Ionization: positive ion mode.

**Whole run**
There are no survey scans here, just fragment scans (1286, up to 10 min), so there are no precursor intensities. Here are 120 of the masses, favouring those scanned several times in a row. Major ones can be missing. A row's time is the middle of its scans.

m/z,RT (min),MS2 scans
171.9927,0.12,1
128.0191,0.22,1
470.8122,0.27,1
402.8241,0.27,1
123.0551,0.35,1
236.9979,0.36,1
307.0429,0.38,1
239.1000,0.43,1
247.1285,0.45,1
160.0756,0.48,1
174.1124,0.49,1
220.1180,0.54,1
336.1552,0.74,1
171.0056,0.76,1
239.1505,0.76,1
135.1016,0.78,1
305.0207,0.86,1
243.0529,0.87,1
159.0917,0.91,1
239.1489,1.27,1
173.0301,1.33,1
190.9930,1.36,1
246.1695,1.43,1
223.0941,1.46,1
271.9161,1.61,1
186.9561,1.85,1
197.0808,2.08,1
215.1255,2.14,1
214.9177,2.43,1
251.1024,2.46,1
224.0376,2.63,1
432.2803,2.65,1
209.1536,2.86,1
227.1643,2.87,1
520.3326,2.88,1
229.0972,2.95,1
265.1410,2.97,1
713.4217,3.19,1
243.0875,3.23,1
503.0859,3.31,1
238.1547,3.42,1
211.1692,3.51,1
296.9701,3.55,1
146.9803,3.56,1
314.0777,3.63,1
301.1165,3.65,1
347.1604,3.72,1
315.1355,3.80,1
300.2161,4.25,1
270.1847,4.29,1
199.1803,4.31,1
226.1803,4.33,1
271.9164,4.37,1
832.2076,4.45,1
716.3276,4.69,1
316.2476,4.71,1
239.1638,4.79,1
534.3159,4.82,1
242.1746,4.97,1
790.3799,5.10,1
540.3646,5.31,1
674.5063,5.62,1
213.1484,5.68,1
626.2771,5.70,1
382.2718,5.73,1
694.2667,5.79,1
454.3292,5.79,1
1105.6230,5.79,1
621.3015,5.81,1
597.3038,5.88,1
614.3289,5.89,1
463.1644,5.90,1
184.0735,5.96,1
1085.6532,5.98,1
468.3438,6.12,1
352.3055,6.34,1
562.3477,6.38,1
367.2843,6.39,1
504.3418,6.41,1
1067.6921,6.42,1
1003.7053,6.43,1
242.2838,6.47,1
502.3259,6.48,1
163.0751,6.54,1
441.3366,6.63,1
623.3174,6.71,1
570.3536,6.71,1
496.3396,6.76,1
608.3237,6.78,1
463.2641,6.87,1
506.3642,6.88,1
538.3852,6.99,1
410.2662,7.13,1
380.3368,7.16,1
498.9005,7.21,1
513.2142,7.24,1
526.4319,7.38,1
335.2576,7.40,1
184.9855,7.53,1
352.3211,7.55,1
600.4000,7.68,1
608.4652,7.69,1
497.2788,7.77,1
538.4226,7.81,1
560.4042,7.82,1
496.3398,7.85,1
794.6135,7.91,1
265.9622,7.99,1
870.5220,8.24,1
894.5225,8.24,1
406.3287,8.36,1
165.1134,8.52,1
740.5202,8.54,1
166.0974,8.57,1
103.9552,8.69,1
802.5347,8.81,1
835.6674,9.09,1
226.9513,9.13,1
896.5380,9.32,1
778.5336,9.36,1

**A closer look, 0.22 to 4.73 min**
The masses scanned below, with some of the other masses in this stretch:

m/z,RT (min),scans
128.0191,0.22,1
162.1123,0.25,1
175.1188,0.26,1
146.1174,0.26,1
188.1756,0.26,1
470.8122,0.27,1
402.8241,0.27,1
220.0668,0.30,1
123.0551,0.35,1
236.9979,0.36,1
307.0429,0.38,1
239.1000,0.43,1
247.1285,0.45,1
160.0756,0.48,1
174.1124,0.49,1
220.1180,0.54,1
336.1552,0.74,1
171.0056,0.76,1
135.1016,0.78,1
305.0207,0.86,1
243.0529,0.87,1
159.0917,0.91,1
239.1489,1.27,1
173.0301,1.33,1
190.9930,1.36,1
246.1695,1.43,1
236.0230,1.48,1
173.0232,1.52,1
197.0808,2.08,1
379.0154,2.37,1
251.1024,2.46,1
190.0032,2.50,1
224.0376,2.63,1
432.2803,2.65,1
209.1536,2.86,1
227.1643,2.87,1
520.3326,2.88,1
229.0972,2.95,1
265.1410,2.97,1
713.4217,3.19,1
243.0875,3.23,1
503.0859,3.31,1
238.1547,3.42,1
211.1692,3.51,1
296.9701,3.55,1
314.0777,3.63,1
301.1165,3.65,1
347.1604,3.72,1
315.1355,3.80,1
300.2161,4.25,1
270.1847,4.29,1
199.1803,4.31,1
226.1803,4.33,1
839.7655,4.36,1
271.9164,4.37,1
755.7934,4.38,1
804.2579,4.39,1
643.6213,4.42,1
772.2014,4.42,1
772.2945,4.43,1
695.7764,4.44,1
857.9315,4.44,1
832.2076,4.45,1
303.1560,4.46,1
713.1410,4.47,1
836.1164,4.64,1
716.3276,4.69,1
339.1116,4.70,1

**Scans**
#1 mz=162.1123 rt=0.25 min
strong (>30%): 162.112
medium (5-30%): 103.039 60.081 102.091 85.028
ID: Ion formula C7H16NO3+; adduct and structure open. Confidence 1.00.
Annotated peaks: 60.081 = C3H10N+; 85.028 = C4H5O2+; 102.091 = C5H12NO+ (loss of C2H4O2); 103.039 = C4H7O3+ (loss of C3H9N); 162.112 = C7H16NO3+ (precursor)

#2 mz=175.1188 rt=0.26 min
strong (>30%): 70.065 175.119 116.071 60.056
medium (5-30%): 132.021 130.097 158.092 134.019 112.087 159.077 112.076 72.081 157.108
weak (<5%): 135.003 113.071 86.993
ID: [M+H]+, C6H14N4O2, N=C(N)NCCCC(N)C(=O)O, Arginine [level 2]. (Carboxylic acids and derivatives).
Annotated peaks: 70.065 = C4H8N+; 72.081 = C4H10N+; 112.087 = C5H10N3+ (loss of CH5NO2); 113.071 = C5H9N2O+ (loss of CH6N2O); 116.071 = C5H10NO2+ (piece *CCCC(N)C(=O)O); 130.097 = C5H12N3O+ (loss of CH3NO); 157.108 = C6H13N4O+ (loss of H2O); 158.092 = C6H12N3O2+ (loss of NH3); 175.119 = C6H15N4O2+ (precursor)

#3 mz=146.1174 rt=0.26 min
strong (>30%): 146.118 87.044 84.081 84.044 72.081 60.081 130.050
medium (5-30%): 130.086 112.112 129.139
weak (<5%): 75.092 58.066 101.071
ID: Ion formula C7H16NO2+; adduct and structure open. Confidence 1.00.
Annotated peaks: 60.081 = C3H10N+ (loss of C4H6O2); 72.081 = C4H10N+ (loss of C3H6O2); 84.044 = C4H6NO+; 84.081 = C5H10N+ (loss of C2H6O2); 87.044 = C4H7O2+ (loss of C3H9N); 130.086 = C6H12NO2+ (loss of CH4); 146.118 = C7H16NO2+ (precursor)

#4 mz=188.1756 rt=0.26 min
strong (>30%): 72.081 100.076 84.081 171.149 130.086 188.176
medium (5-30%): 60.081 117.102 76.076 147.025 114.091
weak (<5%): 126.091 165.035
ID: Tentative: N1-Acetylspermidine (C9H21N3O, [M+H]+), CC(=O)NCCCNCCCCN, or a close isomer.
Annotated peaks: 72.081 = C4H10N+; 84.081 = C5H10N+; 100.076 = C5H10NO+ (loss of C4H12N2); 114.091 = C6H12NO+ (loss of C3H10N2); 117.102 = C5H13N2O+ (loss of C4H9N); 171.149 = C9H19N2O+ (loss of NH3); 188.176 = C9H22N3O+ (precursor)

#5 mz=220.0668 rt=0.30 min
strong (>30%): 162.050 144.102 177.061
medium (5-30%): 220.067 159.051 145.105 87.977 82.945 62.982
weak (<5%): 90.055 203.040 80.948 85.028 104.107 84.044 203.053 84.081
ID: Precursor loses HNCO to 177.061. Formula: undetermined. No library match.

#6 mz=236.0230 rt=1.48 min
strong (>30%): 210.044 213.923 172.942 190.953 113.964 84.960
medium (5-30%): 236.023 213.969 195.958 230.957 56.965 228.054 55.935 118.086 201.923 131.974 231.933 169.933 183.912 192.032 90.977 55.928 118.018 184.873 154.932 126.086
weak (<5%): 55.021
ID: Reads as inorganic or metal-containing ion. Confidence 0.80.

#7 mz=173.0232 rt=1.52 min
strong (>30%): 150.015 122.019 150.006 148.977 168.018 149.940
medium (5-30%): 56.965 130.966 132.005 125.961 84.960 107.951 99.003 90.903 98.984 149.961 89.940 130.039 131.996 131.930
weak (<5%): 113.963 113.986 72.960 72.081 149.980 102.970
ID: Tentative composition C10H5O3+. This ion alone may not settle the call. Some main peaks are unassigned, so the spectrum may be mixed.

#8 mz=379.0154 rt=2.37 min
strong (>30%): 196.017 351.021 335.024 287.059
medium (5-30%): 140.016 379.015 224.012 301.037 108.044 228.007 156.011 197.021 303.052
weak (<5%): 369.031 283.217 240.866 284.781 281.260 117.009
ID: Precursor loses CO to 351.021. Small ions: 108.044 C6H6NO+. Formula: undetermined. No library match.

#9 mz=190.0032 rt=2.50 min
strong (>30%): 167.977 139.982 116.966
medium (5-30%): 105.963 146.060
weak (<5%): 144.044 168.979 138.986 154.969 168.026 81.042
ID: Reads as inorganic or metal-containing ion. Confidence 0.80.

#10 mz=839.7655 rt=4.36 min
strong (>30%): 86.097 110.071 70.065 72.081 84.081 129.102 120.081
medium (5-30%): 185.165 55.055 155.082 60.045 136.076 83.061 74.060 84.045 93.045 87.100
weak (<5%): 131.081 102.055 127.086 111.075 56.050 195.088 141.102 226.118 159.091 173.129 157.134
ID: Small ions: 155.082 C7H11N2O2+, 136.076 C8H10NO+, 129.102 C6H13N2O+, 120.081 C8H10N+, 110.071 C5H8N3+, 93.045 C5H5N2+, 86.097 C5H12N+, 84.081 C5H10N+, 84.045 C4H6NO+, 83.061 C4H7N2+, 74.060 C3H8NO+, 72.081 C4H10N+, 70.065 C4H8N+, 60.045 C2H6NO+, 55.055 C4H7+. Formula: undetermined. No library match.

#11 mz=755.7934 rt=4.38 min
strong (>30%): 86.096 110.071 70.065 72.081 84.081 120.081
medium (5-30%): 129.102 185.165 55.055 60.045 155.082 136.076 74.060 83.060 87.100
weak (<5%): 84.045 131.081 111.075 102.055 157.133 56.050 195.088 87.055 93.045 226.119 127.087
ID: Small ions: 155.082 C7H11N2O2+, 136.076 C8H10NO+, 129.102 C6H13N2O+, 120.081 C8H10N+, 110.071 C5H8N3+, 86.096 C5H12N+, 84.081 C5H10N+, 83.060 C4H7N2+, 74.060 C3H8NO+, 72.081 C4H10N+, 70.065 C4H8N+, 60.045 C2H6NO+, 55.055 C4H7+. Formula: undetermined. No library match.

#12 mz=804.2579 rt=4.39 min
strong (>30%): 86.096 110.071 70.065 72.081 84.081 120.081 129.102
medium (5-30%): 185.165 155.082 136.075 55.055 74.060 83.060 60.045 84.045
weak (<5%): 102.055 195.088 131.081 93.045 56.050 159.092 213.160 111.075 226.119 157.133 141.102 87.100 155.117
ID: Small ions: 155.082 C7H11N2O2+, 136.075 C8H10NO+, 129.102 C6H13N2O+, 120.081 C8H10N+, 110.071 C5H8N3+, 86.096 C5H12N+, 84.081 C5H10N+, 84.045 C4H6NO+, 83.060 C4H7N2+, 74.060 C3H8NO+, 72.081 C4H10N+, 70.065 C4H8N+, 60.045 C2H6NO+, 55.055 C4H7+. Formula: undetermined. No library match.

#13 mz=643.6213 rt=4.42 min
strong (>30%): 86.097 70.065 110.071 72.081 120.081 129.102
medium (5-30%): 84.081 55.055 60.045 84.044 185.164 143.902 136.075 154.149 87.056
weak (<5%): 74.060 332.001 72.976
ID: Small ions: 136.075 C8H10NO+, 129.102 C6H13N2O+, 120.081 C8H10N+, 110.071 C5H8N3+, 87.056 C3H7N2O+, 86.097 C5H12N+, 84.081 C5H10N+, 84.044 C4H6NO+, 72.081 C4H10N+, 70.065 C4H8N+, 60.045 C2H6NO+, 55.055 C4H7+. Formula: undetermined. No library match.

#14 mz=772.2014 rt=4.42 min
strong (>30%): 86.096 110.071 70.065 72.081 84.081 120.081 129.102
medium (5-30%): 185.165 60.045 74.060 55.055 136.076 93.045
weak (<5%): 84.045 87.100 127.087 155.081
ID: Small ions: 136.076 C8H10NO+, 129.102 C6H13N2O+, 120.081 C8H10N+, 110.071 C5H8N3+, 93.045 C5H5N2+, 86.096 C5H12N+, 84.081 C5H10N+, 74.060 C3H8NO+, 72.081 C4H10N+, 70.065 C4H8N+, 60.045 C2H6NO+, 55.055 C4H7+. Formula: undetermined. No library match.

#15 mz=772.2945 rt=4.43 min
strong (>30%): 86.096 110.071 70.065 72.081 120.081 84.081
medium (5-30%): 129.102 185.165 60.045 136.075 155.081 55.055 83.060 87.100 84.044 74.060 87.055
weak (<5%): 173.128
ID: Small ions: 155.081 C7H11N2O2+, 129.102 C6H13N2O+, 120.081 C8H10N+, 110.071 C5H8N3+, 87.055 C3H7N2O+, 86.096 C5H12N+, 84.081 C5H10N+, 84.044 C4H6NO+, 83.060 C4H7N2+, 74.060 C3H8NO+, 72.081 C4H10N+, 70.065 C4H8N+, 60.045 C2H6NO+, 55.055 C4H7+. Formula: undetermined. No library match.

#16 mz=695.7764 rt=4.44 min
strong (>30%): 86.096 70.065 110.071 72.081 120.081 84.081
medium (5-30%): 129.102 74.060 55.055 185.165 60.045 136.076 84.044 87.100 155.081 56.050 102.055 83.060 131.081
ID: Small ions: 155.081 C7H11N2O2+, 136.076 C8H10NO+, 131.081 C5H11N2O2+, 129.102 C6H13N2O+, 120.081 C8H10N+, 110.071 C5H8N3+, 102.055 C4H8NO2+, 86.096 C5H12N+, 84.081 C5H10N+, 84.044 C4H6NO+, 83.060 C4H7N2+, 74.060 C3H8NO+, 72.081 C4H10N+, 70.065 C4H8N+, 60.045 C2H6NO+, 56.050 C3H6N+, 55.055 C4H7+. Formula: undetermined. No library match.

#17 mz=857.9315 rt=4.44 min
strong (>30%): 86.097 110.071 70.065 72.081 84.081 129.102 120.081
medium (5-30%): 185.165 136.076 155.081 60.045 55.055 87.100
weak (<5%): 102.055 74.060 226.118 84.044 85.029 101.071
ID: Small ions: 155.081 C7H11N2O2+, 136.076 C8H10NO+, 129.102 C6H13N2O+, 120.081 C8H10N+, 110.071 C5H8N3+, 86.097 C5H12N+, 84.081 C5H10N+, 72.081 C4H10N+, 70.065 C4H8N+, 60.045 C2H6NO+, 55.055 C4H7+. Formula: undetermined. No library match.

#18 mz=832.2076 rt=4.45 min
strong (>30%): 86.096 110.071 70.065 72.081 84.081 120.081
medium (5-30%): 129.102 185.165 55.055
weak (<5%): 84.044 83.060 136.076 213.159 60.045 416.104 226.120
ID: Small ions: 129.102 C6H13N2O+, 120.081 C8H10N+, 110.071 C5H8N3+, 86.096 C5H12N+, 84.081 C5H10N+, 72.081 C4H10N+, 70.065 C4H8N+, 55.055 C4H7+. Formula: undetermined. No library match.

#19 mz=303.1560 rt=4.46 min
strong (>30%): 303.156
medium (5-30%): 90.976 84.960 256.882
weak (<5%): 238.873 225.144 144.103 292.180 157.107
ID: Tentative composition C16H24NaO4+. This scan alone may not settle the call.

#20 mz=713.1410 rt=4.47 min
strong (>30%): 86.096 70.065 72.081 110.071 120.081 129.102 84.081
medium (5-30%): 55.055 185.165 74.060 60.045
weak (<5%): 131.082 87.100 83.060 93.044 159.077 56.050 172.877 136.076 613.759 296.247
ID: Small ions: 129.102 C6H13N2O+, 120.081 C8H10N+, 110.071 C5H8N3+, 86.096 C5H12N+, 84.081 C5H10N+, 74.060 C3H8NO+, 72.081 C4H10N+, 70.065 C4H8N+, 60.045 C2H6NO+, 55.055 C4H7+. Formula: undetermined. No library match.

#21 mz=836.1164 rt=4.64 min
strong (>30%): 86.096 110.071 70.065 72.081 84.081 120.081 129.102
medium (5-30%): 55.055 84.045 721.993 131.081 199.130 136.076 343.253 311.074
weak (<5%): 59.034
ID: Small ions: 136.076 C8H10NO+, 129.102 C6H13N2O+, 120.081 C8H10N+, 110.071 C5H8N3+, 86.096 C5H12N+, 84.081 C5H10N+, 84.045 C4H6NO+, 72.081 C4H10N+, 70.065 C4H8N+, 55.055 C4H7+. Formula: undetermined. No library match.

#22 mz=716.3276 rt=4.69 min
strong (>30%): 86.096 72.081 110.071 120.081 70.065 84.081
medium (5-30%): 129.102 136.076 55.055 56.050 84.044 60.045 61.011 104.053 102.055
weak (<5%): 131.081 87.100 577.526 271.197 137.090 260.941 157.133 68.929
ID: Small ions: 136.076 C8H10NO+, 129.102 C6H13N2O+, 120.081 C8H10N+, 110.071 C5H8N3+, 102.055 C4H8NO2+, 86.096 C5H12N+, 84.081 C5H10N+, 84.044 C4H6NO+, 72.081 C4H10N+, 70.065 C4H8N+, 60.045 C2H6NO+, 56.050 C3H6N+, 55.055 C4H7+. Formula: undetermined. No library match.

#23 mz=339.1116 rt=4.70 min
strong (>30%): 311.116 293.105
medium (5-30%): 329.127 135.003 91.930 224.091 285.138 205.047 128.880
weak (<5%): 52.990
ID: Precursor loses CH2O2 to 293.105. Tentative formulas, best first: C16H20ClN2O4+, score 0.09. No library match.

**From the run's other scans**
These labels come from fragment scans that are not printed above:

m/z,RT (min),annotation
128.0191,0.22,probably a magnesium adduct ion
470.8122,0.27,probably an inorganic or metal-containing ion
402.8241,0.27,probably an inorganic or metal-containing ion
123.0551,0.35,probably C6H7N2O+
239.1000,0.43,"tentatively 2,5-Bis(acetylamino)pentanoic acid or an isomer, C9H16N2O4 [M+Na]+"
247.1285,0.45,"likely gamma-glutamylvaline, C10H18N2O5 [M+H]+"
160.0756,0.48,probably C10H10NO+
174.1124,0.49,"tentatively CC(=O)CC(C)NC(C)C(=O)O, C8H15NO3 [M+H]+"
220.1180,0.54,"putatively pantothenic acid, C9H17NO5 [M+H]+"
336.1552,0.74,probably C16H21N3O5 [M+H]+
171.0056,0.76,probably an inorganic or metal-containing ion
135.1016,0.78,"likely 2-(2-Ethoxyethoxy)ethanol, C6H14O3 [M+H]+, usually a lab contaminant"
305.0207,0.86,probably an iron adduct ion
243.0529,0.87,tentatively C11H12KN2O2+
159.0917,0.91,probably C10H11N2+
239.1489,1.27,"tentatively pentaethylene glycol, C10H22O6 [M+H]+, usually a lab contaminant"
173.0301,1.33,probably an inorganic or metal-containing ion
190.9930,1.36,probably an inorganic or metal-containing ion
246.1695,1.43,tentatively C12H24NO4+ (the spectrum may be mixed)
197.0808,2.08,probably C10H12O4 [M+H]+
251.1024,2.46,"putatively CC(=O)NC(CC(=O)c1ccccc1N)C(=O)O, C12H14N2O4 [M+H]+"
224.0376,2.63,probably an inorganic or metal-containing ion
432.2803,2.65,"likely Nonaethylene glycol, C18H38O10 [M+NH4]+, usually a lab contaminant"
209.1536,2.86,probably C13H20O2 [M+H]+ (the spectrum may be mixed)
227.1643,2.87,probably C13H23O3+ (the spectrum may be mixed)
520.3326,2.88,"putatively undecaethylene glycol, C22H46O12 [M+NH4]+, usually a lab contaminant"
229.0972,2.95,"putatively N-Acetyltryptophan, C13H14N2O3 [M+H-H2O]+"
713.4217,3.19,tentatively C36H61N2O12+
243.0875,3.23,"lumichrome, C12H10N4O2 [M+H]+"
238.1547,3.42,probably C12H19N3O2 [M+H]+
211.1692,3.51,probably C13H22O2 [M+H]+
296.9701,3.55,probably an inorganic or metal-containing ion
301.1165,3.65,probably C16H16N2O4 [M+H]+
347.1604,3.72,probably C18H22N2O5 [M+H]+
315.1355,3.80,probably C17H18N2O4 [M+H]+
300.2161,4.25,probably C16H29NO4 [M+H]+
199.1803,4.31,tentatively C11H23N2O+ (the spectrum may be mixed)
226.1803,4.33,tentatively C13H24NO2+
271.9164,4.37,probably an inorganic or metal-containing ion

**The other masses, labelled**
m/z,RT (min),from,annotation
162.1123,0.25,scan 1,C7H16NO3+
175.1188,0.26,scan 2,"putatively Arginine, C6H14N4O2 [M+H]+"
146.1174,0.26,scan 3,C7H16NO2+
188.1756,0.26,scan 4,"tentatively N1-Acetylspermidine or an isomer, C9H21N3O [M+H]+"
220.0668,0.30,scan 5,not assigned
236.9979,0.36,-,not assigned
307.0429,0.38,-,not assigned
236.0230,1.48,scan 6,probably an inorganic or metal-containing ion
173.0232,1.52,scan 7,tentatively C10H5O3+ (the spectrum may be mixed)
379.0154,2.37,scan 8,not assigned
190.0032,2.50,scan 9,probably an inorganic or metal-containing ion
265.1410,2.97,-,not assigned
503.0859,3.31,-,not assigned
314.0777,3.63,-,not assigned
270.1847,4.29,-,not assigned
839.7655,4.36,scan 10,not assigned
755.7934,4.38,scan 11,not assigned
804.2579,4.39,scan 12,not assigned
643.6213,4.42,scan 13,not assigned
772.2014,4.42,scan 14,not assigned
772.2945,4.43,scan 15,not assigned
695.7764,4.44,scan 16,not assigned
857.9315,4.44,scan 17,not assigned
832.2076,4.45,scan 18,not assigned
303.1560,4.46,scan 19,tentatively C16H24NaO4+
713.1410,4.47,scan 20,not assigned
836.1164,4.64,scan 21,not assigned
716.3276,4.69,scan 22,not assigned
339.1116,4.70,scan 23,not assigned